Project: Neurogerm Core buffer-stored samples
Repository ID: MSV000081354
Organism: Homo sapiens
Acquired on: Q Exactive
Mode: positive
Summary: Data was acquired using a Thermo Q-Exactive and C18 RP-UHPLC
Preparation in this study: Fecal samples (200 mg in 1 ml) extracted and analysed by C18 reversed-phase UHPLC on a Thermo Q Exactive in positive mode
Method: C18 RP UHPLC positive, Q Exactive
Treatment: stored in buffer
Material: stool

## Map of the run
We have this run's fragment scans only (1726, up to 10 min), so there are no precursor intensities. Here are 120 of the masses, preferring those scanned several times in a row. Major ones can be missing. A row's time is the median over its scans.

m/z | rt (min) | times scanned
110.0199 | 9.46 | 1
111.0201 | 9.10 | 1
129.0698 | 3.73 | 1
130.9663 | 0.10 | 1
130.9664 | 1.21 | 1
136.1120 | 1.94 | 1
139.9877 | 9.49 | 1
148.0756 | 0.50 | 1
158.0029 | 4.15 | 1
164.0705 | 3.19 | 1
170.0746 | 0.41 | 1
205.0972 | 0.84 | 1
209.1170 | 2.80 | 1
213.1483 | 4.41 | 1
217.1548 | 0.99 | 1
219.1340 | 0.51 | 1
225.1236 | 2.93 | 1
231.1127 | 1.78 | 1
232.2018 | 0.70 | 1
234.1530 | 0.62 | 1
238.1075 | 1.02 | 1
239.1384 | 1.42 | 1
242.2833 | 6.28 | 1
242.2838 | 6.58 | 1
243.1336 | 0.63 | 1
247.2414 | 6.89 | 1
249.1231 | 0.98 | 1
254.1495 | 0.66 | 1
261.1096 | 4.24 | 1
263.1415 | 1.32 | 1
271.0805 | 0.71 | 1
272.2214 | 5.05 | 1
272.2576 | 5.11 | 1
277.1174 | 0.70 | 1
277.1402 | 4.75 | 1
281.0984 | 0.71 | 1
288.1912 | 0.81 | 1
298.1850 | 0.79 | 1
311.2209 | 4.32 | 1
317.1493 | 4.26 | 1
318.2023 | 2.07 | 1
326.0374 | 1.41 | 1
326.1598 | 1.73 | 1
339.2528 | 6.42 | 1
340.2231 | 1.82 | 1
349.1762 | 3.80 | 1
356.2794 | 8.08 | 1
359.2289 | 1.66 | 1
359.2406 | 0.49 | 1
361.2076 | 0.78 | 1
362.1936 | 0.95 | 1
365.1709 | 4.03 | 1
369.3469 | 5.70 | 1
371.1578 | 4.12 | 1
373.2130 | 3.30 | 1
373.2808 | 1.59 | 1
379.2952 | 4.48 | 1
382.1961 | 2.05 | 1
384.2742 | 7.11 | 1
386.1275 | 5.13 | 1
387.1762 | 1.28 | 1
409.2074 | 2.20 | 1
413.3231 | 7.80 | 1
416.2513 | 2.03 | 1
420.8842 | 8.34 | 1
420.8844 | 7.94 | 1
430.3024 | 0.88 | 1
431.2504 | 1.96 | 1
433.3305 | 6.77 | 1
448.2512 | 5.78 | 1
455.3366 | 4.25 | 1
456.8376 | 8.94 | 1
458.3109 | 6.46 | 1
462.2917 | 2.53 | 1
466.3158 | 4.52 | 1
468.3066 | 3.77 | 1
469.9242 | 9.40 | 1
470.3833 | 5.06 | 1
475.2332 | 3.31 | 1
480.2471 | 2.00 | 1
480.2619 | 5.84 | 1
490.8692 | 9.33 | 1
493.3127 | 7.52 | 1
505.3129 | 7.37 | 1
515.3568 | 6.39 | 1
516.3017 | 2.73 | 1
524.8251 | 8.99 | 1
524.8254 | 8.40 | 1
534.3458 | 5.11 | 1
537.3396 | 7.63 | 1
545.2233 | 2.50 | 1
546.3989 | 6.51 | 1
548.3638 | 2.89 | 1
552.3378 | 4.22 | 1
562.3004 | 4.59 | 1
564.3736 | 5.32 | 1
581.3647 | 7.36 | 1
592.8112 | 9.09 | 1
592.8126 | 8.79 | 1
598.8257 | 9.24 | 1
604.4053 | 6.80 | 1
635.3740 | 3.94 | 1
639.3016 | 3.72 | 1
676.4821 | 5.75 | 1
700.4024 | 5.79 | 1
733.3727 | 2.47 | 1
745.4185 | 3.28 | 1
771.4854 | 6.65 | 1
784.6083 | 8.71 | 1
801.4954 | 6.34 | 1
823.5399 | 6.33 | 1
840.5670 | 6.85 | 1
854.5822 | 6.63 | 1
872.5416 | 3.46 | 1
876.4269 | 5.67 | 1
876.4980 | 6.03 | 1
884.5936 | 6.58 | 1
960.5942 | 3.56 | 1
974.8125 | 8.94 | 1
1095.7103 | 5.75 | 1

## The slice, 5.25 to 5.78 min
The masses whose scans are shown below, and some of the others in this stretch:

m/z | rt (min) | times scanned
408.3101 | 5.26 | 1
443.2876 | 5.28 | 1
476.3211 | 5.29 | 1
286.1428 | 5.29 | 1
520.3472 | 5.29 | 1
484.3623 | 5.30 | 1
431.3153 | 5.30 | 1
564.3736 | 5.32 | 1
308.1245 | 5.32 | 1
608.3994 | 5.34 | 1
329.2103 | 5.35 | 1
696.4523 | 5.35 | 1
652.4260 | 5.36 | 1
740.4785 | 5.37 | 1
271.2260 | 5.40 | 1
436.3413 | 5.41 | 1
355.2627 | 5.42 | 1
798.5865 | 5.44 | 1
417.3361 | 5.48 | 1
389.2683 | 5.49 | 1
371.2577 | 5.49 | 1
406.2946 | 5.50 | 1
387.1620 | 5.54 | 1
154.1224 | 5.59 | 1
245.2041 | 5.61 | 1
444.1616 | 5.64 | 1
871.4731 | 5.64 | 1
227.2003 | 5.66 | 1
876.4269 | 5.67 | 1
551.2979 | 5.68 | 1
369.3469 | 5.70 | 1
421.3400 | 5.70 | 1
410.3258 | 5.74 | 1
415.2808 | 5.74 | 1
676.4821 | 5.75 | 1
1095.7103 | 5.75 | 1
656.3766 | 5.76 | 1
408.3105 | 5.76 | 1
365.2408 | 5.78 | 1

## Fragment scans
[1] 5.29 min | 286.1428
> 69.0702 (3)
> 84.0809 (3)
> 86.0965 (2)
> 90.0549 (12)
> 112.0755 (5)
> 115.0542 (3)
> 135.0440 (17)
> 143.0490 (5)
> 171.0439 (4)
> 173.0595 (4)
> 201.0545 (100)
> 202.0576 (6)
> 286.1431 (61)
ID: C17H19NO3, seen as [M+H]+. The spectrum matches Piperine, O=C(C=CC=Cc1ccc2c(c1)OCO2)N1CCCCC1 (MSI level 2). No standard was run, so an isomer is possible. Class: Alkaloids and derivatives.
Annotated peaks:
  84.0809 C5H10N+ tetrahydropyridinium (piperidine type)
  86.0965 C5H12N+ (*N1CCCCC1)
  112.0755 C6H10NO+ (*C(=O)N1CCCCC1)
  115.0542 C9H7+
  135.0440 C8H7O2+
  143.0490 C10H7O+
  171.0439 C11H7O2+
  173.0595 C11H9O2+ (*C=CC=Cc1ccc2c(c1)OCO2)
  201.0545 C12H9O3+ (*C(=O)C=CC=Cc1ccc2c(c1)OCO2)
  286.1431 precursor

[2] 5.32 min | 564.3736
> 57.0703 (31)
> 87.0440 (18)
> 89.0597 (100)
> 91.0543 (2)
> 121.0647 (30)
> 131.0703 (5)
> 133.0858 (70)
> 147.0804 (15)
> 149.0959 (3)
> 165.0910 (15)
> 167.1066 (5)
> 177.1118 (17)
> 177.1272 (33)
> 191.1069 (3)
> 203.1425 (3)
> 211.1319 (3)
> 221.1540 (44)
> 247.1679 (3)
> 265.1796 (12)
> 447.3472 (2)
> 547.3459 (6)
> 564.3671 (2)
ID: C28H54NO10+; most likely C28H50O10 as [M+NH4]+. No structure assigned. Class: Benzene and substituted derivatives.
Candidates for C28H50O10 [M+NH4]+, with the chance of each:
  0.14 CC(C)(C)c1ccc(OCCOCCOCCOCCOCCOCCOCCOCCOCCO)cc1 (in silico)
  0.86 not listed
Annotated peaks:
  57.0703 C4H9+
  87.0440 C4H7O2+
  89.0597 C4H9O2+
  121.0647 C8H9O+
  131.0703 C6H11O3+
  133.0858 C6H13O3+
  147.0804 C10H11O+
  165.0910 C10H13O2+
  167.1066 C10H15O2+
  177.1118 C8H17O4+
  177.1272 C12H17O+
  221.1540 C14H21O2+
  265.1796 C16H25O3+
  547.3459 C28H51O10+ (loss of NH3)

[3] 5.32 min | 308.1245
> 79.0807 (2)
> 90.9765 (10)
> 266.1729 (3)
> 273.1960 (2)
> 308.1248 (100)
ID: Comes out with scan 1, and the two masses fit one molecule, C17H19NO3, as [M+H]+ there and [M+Na]+ here. That would make the ion C17H19NNaO3+.

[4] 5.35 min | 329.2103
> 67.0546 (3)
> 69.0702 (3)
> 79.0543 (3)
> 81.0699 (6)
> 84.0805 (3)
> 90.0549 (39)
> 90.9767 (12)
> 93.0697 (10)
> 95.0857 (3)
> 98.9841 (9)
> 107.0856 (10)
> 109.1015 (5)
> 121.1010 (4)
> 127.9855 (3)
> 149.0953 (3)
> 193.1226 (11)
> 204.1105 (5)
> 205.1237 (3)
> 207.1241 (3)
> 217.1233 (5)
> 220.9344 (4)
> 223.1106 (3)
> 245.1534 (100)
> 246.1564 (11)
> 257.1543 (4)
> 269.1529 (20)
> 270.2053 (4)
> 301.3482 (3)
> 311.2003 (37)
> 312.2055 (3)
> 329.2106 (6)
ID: C21H29O3+; most likely C21H28O3 as [M+H]+. No structure assigned.
Annotated peaks:
  81.0699 C6H9+
  93.0697 C7H9+
  107.0856 C8H11+
  109.1015 C8H13+
  193.1226 C12H17O2+
  217.1233 C14H17O2+
  245.1534 C16H21O2+ (loss of C5H8O)
  257.1543 C17H21O2+ (loss of C4H8O)
  269.1529 C18H21O2+ (loss of C3H8O)
  311.2003 C21H27O2+ (loss of H2O)
  329.2106 precursor

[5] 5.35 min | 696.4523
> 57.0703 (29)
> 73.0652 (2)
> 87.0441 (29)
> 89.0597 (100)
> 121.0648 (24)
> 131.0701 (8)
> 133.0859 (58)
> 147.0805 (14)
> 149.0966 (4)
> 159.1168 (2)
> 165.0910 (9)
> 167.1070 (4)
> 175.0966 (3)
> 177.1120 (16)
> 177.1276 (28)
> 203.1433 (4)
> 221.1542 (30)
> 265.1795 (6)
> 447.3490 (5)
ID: C34H66NO13+; most likely C34H62O13 as [M+NH4]+. No structure assigned.
Candidates for C34H62O13 [M+NH4]+, with the chance of each:
  0.19 CC(C)(C)c1ccc(OCCOCCOCCOCCOCCOCCOCCOCCOCCOCCOCCOCCO)cc1 (in silico)
  0.04 Cc1ccc(C(C)C)c(OCCOCCOCCOCCOCCOCCOCCOCCOCCOCCOCCOCCO)c1
  0.77 not listed
Annotated peaks:
  57.0703 C4H9+
  87.0441 C4H7O2+
  89.0597 C4H9O2+
  121.0648 C8H9O+
  131.0701 C6H11O3+
  133.0859 C6H13O3+
  147.0805 C10H11O+
  149.0966 C10H13O+
  165.0910 C10H13O2+
  167.1070 C10H15O2+
  177.1120 C8H17O4+
  177.1276 C12H17O+
  221.1542 C14H21O2+
  265.1795 C16H25O3+

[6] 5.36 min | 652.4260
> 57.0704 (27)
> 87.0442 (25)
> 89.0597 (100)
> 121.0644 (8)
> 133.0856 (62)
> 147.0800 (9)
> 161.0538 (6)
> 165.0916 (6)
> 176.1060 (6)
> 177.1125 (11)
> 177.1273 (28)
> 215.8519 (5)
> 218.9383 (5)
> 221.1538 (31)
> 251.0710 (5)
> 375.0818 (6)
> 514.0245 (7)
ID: C32H62NO12+; most likely C32H58O12 as [M+NH4]+. No structure assigned. Class: Benzene and substituted derivatives.
Candidates for C32H58O12 [M+NH4]+, with the chance of each:
  0.22 CC(C)(C)c1ccc(OCCOCCOCCOCCOCCOCCOCCOCCOCCOCCOCCO)cc1 (in silico)
  0.78 not listed
Annotated peaks:
  57.0704 C4H9+
  87.0442 C4H7O2+
  89.0597 C4H9O2+
  121.0644 C8H9O+
  133.0856 C6H13O3+
  147.0800 C10H11O+
  165.0916 C10H13O2+
  176.1060 C11H14NO+
  177.1125 C8H17O4+
  177.1273 C12H17O+
  221.1538 C14H21O2+
  251.0710 C16H11O3+

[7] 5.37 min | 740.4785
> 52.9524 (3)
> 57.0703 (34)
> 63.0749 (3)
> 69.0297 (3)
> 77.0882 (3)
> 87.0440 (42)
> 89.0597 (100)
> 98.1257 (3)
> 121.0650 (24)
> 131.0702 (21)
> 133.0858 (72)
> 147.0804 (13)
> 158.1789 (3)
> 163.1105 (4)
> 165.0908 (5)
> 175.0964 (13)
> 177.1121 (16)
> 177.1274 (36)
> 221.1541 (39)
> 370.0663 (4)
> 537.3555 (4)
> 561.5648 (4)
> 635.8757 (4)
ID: C36H70NO14+; most likely C36H66O14 as [M+NH4]+. No structure assigned. Class: Benzene and substituted derivatives.
Candidates for C36H66O14 [M+NH4]+, with the chance of each:
  0.16 CC(C)(C)c1ccc(OCCOCCOCCOCCOCCOCCOCCOCCOCCOCCOCCOCCOCCO)cc1 (in silico)
  0.07 CCCCc1ccc(OCCOCCOCCOCCOCCOCCOCCOCCOCCOCCOCCOCCOCCO)cc1
  0.77 not listed
Annotated peaks:
  57.0703 C4H9+
  87.0440 C4H7O2+
  89.0597 C4H9O2+
  121.0650 C8H9O+
  131.0702 C6H11O3+
  133.0858 C6H13O3+
  147.0804 C10H11O+
  165.0908 C10H13O2+
  175.0964 C8H15O4+
  177.1121 C8H17O4+
  177.1274 C12H17O+
  221.1541 C14H21O2+

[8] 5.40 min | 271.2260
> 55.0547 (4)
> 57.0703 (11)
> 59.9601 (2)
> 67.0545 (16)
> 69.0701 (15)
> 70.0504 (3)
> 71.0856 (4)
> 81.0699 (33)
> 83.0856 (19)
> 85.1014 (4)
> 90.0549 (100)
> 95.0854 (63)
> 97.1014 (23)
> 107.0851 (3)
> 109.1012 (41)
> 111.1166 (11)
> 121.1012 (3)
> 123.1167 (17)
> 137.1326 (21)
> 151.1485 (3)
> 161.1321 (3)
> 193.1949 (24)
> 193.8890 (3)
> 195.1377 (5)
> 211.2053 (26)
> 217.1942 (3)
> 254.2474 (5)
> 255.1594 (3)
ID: C16H31O3+; most likely C16H30O3 as [M+H]+. No structure assigned.
Annotated peaks:
  57.0703 C4H9+
  67.0545 C5H7+
  69.0701 C5H9+
  71.0856 C5H11+
  81.0699 C6H9+
  83.0856 C6H11+
  85.1014 C6H13+
  95.0854 C7H11+
  97.1014 C7H13+
  109.1012 C8H13+
  111.1166 C8H15+
  123.1167 C9H15+
  137.1326 C10H17+
  193.1949 C14H25+ (loss of C2H6O3)
  211.2053 C14H27O+ (loss of C2H4O2)

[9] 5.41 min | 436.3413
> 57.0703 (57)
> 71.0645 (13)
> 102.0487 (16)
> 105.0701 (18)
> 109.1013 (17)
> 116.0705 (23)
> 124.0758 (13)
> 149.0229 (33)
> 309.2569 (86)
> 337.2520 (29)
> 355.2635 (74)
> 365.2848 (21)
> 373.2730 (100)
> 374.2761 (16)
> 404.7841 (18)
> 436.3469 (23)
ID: Composition C26H46NO4+; not identified further. Class: Steroids and steroid derivatives.
Annotated peaks:
  57.0703 C4H9+
  105.0701 C8H9+
  109.1013 C8H13+
  149.0229 C8H5O3+
  309.2569 C23H33+
  337.2520 C24H33O+
  355.2635 C24H35O2+
  365.2848 C26H37O+
  373.2730 C24H37O3+
  436.3469 precursor

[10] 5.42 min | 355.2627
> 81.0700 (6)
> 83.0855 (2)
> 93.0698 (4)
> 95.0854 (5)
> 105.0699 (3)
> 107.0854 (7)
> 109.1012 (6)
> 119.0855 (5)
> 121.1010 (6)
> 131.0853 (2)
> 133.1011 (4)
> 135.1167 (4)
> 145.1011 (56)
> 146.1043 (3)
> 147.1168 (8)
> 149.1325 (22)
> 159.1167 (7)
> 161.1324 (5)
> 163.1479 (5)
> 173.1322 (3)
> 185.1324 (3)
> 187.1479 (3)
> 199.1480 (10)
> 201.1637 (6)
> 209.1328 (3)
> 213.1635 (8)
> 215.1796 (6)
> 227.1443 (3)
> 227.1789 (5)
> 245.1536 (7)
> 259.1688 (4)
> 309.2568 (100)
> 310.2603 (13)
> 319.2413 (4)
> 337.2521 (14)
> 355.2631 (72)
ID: Composition C24H35O2+; not identified further.
Annotated peaks:
  81.0700 C6H9+
  95.0854 C7H11+
  107.0854 C8H11+
  109.1012 C8H13+
  119.0855 C9H11+
  121.1010 C9H13+
  145.1011 C11H13+
  147.1168 C11H15+
  149.1325 C11H17+
  159.1167 C12H15+
  161.1324 C12H17+
  163.1479 C12H19+
  199.1480 C15H19+
  201.1637 C15H21+
  213.1635 C16H21+
  215.1796 C16H23+
  227.1789 C17H23+
  245.1536 C16H21O2+
  309.2568 C23H33+ (loss of CH2O2)
  337.2521 C24H33O+ (loss of H2O)
  355.2631 precursor

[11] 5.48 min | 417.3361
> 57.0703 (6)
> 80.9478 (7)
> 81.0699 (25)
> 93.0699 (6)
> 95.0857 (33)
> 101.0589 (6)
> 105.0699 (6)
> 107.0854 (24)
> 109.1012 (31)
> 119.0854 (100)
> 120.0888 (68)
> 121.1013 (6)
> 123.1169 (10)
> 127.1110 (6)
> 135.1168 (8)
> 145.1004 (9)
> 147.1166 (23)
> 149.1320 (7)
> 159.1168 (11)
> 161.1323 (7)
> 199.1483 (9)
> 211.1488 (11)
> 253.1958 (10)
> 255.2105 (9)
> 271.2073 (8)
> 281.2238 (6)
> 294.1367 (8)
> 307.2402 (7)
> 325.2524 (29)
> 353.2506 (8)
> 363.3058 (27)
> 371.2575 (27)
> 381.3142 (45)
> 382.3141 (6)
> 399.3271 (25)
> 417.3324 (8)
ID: Composition C27H45O3+; not identified further. Class: Steroids and steroid derivatives.
Annotated peaks:
  57.0703 C4H9+
  81.0699 C6H9+
  93.0699 C7H9+
  95.0857 C7H11+
  101.0589 C5H9O2+
  105.0699 C8H9+
  107.0854 C8H11+
  109.1012 C8H13+
  119.0854 C9H11+
  121.1013 C9H13+
  123.1169 C9H15+
  127.1110 C8H15O+
  135.1168 C10H15+
  145.1004 C11H13+
  147.1166 C11H15+
  149.1320 C11H17+
  159.1168 C12H15+
  161.1323 C12H17+
  199.1483 C15H19+
  211.1488 C16H19+
  255.2105 C19H27+
  363.3058 C27H39+ (loss of 3 H2O)
  381.3142 C27H41O+ (loss of 2 H2O)
  399.3271 C27H43O2+ (loss of H2O)
  417.3324 precursor

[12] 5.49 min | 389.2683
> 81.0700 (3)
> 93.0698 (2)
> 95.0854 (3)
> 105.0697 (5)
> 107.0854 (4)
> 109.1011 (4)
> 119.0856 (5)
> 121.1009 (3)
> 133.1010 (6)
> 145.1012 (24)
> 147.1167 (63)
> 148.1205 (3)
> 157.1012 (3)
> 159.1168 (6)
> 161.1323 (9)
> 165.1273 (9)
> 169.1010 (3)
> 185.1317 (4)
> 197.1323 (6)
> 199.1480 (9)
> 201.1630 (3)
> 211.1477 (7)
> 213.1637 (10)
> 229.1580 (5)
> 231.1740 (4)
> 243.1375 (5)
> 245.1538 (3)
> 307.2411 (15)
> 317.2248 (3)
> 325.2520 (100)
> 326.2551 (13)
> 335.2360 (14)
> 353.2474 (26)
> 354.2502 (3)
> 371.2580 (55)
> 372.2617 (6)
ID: Composition C24H37O4+; not identified further. Class: Steroids and steroid derivatives.
Annotated peaks:
  105.0697 C8H9+
  107.0854 C8H11+
  119.0856 C9H11+
  133.1010 C10H13+
  145.1012 C11H13+
  147.1167 C11H15+
  159.1168 C12H15+
  161.1323 C12H17+
  165.1273 C11H17O+
  197.1323 C15H17+
  199.1480 C15H19+
  211.1477 C16H19+
  213.1637 C16H21+
  229.1580 C16H21O+
  243.1375 C16H19O2+
  307.2411 C23H31+
  325.2520 C23H33O+ (loss of CH2O2 + H2O)
  335.2360 C24H31O+ (loss of 3 H2O)
  353.2474 C24H33O2+ (loss of 2 H2O)
  371.2580 C24H35O3+ (loss of H2O)

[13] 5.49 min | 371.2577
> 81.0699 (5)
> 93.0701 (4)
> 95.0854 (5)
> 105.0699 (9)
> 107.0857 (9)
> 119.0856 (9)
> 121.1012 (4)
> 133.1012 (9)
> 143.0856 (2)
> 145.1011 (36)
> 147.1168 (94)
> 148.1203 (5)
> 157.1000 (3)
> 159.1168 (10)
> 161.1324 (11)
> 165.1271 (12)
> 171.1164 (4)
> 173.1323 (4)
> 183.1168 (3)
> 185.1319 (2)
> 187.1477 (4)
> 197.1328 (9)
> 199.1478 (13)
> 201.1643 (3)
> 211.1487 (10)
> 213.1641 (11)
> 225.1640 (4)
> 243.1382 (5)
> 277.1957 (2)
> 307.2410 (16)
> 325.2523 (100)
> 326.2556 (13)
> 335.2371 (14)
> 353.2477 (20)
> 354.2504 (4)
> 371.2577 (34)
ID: Composition C24H35O3+; not identified further. Class: Steroids and steroid derivatives.
Annotated peaks:
  81.0699 C6H9+
  95.0854 C7H11+
  105.0699 C8H9+
  107.0857 C8H11+
  119.0856 C9H11+
  133.1012 C10H13+
  145.1011 C11H13+
  147.1168 C11H15+
  159.1168 C12H15+
  161.1324 C12H17+
  165.1271 C11H17O+
  197.1328 C15H17+
  199.1478 C15H19+
  211.1487 C16H19+
  213.1641 C16H21+
  243.1382 C16H19O2+
  307.2410 C23H31+ (loss of CH2O2 + H2O)
  325.2523 C23H33O+ (loss of CH2O2)
  335.2371 C24H31O+ (loss of 2 H2O)
  353.2477 C24H33O2+ (loss of H2O)
  371.2577 precursor

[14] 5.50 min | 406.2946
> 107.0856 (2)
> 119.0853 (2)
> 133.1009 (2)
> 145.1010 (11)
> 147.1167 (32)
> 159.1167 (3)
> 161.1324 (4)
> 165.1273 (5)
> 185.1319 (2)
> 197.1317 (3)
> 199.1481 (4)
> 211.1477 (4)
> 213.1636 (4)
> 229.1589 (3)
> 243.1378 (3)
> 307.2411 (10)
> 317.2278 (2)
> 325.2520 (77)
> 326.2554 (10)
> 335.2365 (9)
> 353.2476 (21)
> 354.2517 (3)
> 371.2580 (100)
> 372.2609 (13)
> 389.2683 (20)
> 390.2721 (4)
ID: Composition C24H40NO4+; not identified further. Class: Steroids and steroid derivatives.
Annotated peaks:
  145.1010 C11H13+
  147.1167 C11H15+
  161.1324 C12H17+
  165.1273 C11H17O+
  199.1481 C15H19+
  211.1477 C16H19+
  213.1636 C16H21+
  307.2411 C23H31+
  325.2520 C23H33O+
  335.2365 C24H31O+
  353.2476 C24H33O2+ (loss of 2 H2O + NH3)
  371.2580 C24H35O3+ (loss of H2O + NH3)
  389.2683 C24H37O4+ (loss of NH3)

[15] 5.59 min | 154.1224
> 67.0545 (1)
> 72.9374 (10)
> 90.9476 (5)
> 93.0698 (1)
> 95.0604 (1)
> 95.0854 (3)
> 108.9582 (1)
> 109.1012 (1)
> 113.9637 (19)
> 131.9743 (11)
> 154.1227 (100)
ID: Composition C9H16NO+; not identified further.

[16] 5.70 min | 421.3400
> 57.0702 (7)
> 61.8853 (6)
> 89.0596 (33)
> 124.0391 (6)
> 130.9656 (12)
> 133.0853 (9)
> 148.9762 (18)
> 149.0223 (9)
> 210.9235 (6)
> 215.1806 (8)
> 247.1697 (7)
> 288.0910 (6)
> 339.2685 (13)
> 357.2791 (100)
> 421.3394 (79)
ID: Composition C23H46N2NaO3+; not identified further. Another ion of the same compound would help confirm this.

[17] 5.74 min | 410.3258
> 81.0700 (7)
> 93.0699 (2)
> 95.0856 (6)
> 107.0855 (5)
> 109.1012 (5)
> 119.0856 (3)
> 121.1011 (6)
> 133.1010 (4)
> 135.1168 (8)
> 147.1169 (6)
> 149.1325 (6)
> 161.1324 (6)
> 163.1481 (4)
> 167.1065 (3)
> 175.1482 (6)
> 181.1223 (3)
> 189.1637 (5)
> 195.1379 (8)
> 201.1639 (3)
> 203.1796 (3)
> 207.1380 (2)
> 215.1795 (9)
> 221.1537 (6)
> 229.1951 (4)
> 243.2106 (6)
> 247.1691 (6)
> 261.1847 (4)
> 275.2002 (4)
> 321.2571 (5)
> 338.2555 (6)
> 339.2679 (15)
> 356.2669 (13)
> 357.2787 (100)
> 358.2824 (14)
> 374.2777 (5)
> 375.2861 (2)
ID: Putatively Deoxycholic acid (C24H40O4, [M+NH4]+): C1(O)CCC2(C)C(CCC3C2CC(O)C2(C)C(C(C)CCC(=O)O)CCC32)C1 The spectrum does not separate it from ChenoDeoxyCholic acid (CC(CCC(=O)O)C1CCC2C3C(O)CC4CC(O)CCC4(C)C3CCC12C). Compound class: Lipids and lipid-like molecules > Steroids and steroid derivatives.
Annotated peaks:
  81.0700 C6H9+
  93.0699 C7H9+
  95.0856 C7H11+
  107.0855 C8H11+
  109.1012 C8H13+
  119.0856 C9H11+
  121.1011 C9H13+
  133.1010 C10H13+
  135.1168 C10H15+
  147.1169 C11H15+
  149.1325 C11H17+
  161.1324 C12H17+
  163.1481 C12H19+
  175.1482 C13H19+
  181.1223 C11H17O2+
  189.1637 C14H21+
  195.1379 C12H19O2+
  201.1639 C15H21+
  215.1795 C16H23+
  221.1537 C14H21O2+
  321.2571 C24H33+
  339.2679 C24H35O+
  357.2787 C24H37O2+ (loss of 2 H2O + NH3)

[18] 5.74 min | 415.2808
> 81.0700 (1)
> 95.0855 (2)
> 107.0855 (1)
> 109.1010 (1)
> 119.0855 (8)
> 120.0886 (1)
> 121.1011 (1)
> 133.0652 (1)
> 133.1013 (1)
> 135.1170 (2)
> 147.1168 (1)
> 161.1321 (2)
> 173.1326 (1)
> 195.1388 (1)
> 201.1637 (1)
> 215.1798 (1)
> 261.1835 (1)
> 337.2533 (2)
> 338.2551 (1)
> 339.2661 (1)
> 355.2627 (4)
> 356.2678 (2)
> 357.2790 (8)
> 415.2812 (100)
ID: Comes out with scan 17, and the two masses fit one molecule, C24H40O4, as [M+NH4]+ there and [M+Na]+ here. Tentatively Deoxycholic acid, CC(CCC(=O)O)C1CCC2C3CCC4CC(O)CCC4(C)C3CC(O)C12C (C24H40O4, [M+Na]+).
Candidates for C24H40O4 [M+Na]+, with the chance of each:
  0.62 Deoxycholic acid, CC(CCC(=O)O)C1CCC2C3CCC4CC(O)CCC4(C)C3CC(O)C12C
  0.38 not listed
Annotated peaks:
  81.0700 C6H9+
  95.0855 C7H11+
  107.0855 C8H11+
  109.1010 C8H13+
  119.0855 C9H11+
  121.1011 C9H13+
  133.0652 C9H9O+
  133.1013 C10H13+
  135.1170 C10H15+
  147.1168 C11H15+
  161.1321 C12H17+
  173.1326 C13H17+
  195.1388 C12H19O2+
  201.1637 C15H21+
  215.1798 C16H23+
  337.2533 C24H33O+
  339.2661 C22H36NaO+ (loss of C2H4O3)
  355.2627 C24H35O2+
  357.2790 C24H37O2+
  415.2812 precursor

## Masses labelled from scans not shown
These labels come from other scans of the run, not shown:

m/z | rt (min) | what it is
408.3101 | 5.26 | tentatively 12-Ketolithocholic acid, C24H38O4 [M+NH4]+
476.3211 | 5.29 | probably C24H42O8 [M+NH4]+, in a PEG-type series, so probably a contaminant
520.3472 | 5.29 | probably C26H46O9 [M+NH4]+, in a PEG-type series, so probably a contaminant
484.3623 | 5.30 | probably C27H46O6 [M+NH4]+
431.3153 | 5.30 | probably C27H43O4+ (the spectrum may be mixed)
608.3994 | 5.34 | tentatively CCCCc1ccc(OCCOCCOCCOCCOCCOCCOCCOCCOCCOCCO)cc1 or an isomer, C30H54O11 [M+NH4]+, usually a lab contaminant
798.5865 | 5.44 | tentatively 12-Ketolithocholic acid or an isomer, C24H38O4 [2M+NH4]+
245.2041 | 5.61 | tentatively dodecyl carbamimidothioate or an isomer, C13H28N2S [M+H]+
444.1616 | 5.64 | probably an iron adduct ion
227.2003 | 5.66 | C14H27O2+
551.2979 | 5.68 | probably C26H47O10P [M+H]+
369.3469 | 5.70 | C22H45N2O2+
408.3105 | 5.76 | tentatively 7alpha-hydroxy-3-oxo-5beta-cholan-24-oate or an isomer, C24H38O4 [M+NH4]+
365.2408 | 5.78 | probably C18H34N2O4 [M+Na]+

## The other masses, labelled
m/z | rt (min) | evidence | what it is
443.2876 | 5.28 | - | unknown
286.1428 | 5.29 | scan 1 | putatively Piperine, C17H19NO3 [M+H]+
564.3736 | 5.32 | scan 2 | probably C28H50O10 [M+NH4]+, in a PEG-type series, so probably a contaminant
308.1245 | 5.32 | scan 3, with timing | probably [M+Na]+ of the molecule that gives 286.1428 (putatively Piperine)
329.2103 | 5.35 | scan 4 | probably C21H28O3 [M+H]+
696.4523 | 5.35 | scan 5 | probably C34H62O13 [M+NH4]+, in a PEG-type series, so probably a contaminant
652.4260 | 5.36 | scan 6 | probably C32H58O12 [M+NH4]+, in a PEG-type series, so probably a contaminant
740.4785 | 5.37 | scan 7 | probably C36H66O14 [M+NH4]+, in a PEG-type series, so probably a contaminant
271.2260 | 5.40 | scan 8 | probably C16H30O3 [M+H]+
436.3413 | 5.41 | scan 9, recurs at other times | C26H46NO4+ (perhaps background, or a peak's tail)
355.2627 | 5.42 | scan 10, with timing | probably [M+H-2H2O]+ of the molecule that gives 798.5865 (tentatively 12-Ketolithocholic acid or an isomer)
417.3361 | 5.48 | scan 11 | C27H45O3+
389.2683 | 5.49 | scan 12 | C24H37O4+
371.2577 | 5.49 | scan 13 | C24H35O3+
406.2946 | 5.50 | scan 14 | C24H40NO4+
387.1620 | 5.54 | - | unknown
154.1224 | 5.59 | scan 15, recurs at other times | probably C9H16NO+ (perhaps background, or a peak's tail)
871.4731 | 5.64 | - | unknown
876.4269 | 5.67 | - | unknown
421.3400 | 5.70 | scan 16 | probably C23H46N2NaO3+
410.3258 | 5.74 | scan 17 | putatively Deoxycholic acid or an isomer, C24H40O4 [M+NH4]+
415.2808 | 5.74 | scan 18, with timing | probably [M+Na]+ of the molecule that gives 410.3258 (putatively Deoxycholic acid or an isomer)
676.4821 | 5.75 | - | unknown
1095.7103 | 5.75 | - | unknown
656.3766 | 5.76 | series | likely a PEG-type polymer or detergent, in a series 44.026 Da apart in neutral mass

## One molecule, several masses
- At 5.29 min, 2 masses probably come from one molecule, putatively Piperine (C17H19NO3): 286.1428 [M+H]+ and 308.1245 [M+Na]+.
- At 5.44 min, 2 masses probably come from one molecule, tentatively 12-Ketolithocholic acid or an isomer (C24H38O4): 798.5865 [2M+NH4]+ and 355.2627 [M+H-2H2O]+.
- At 5.74 min, 2 masses probably come from one molecule, putatively Deoxycholic acid or an isomer (C24H40O4): 410.3258 [M+NH4]+ and 415.2808 [M+Na]+.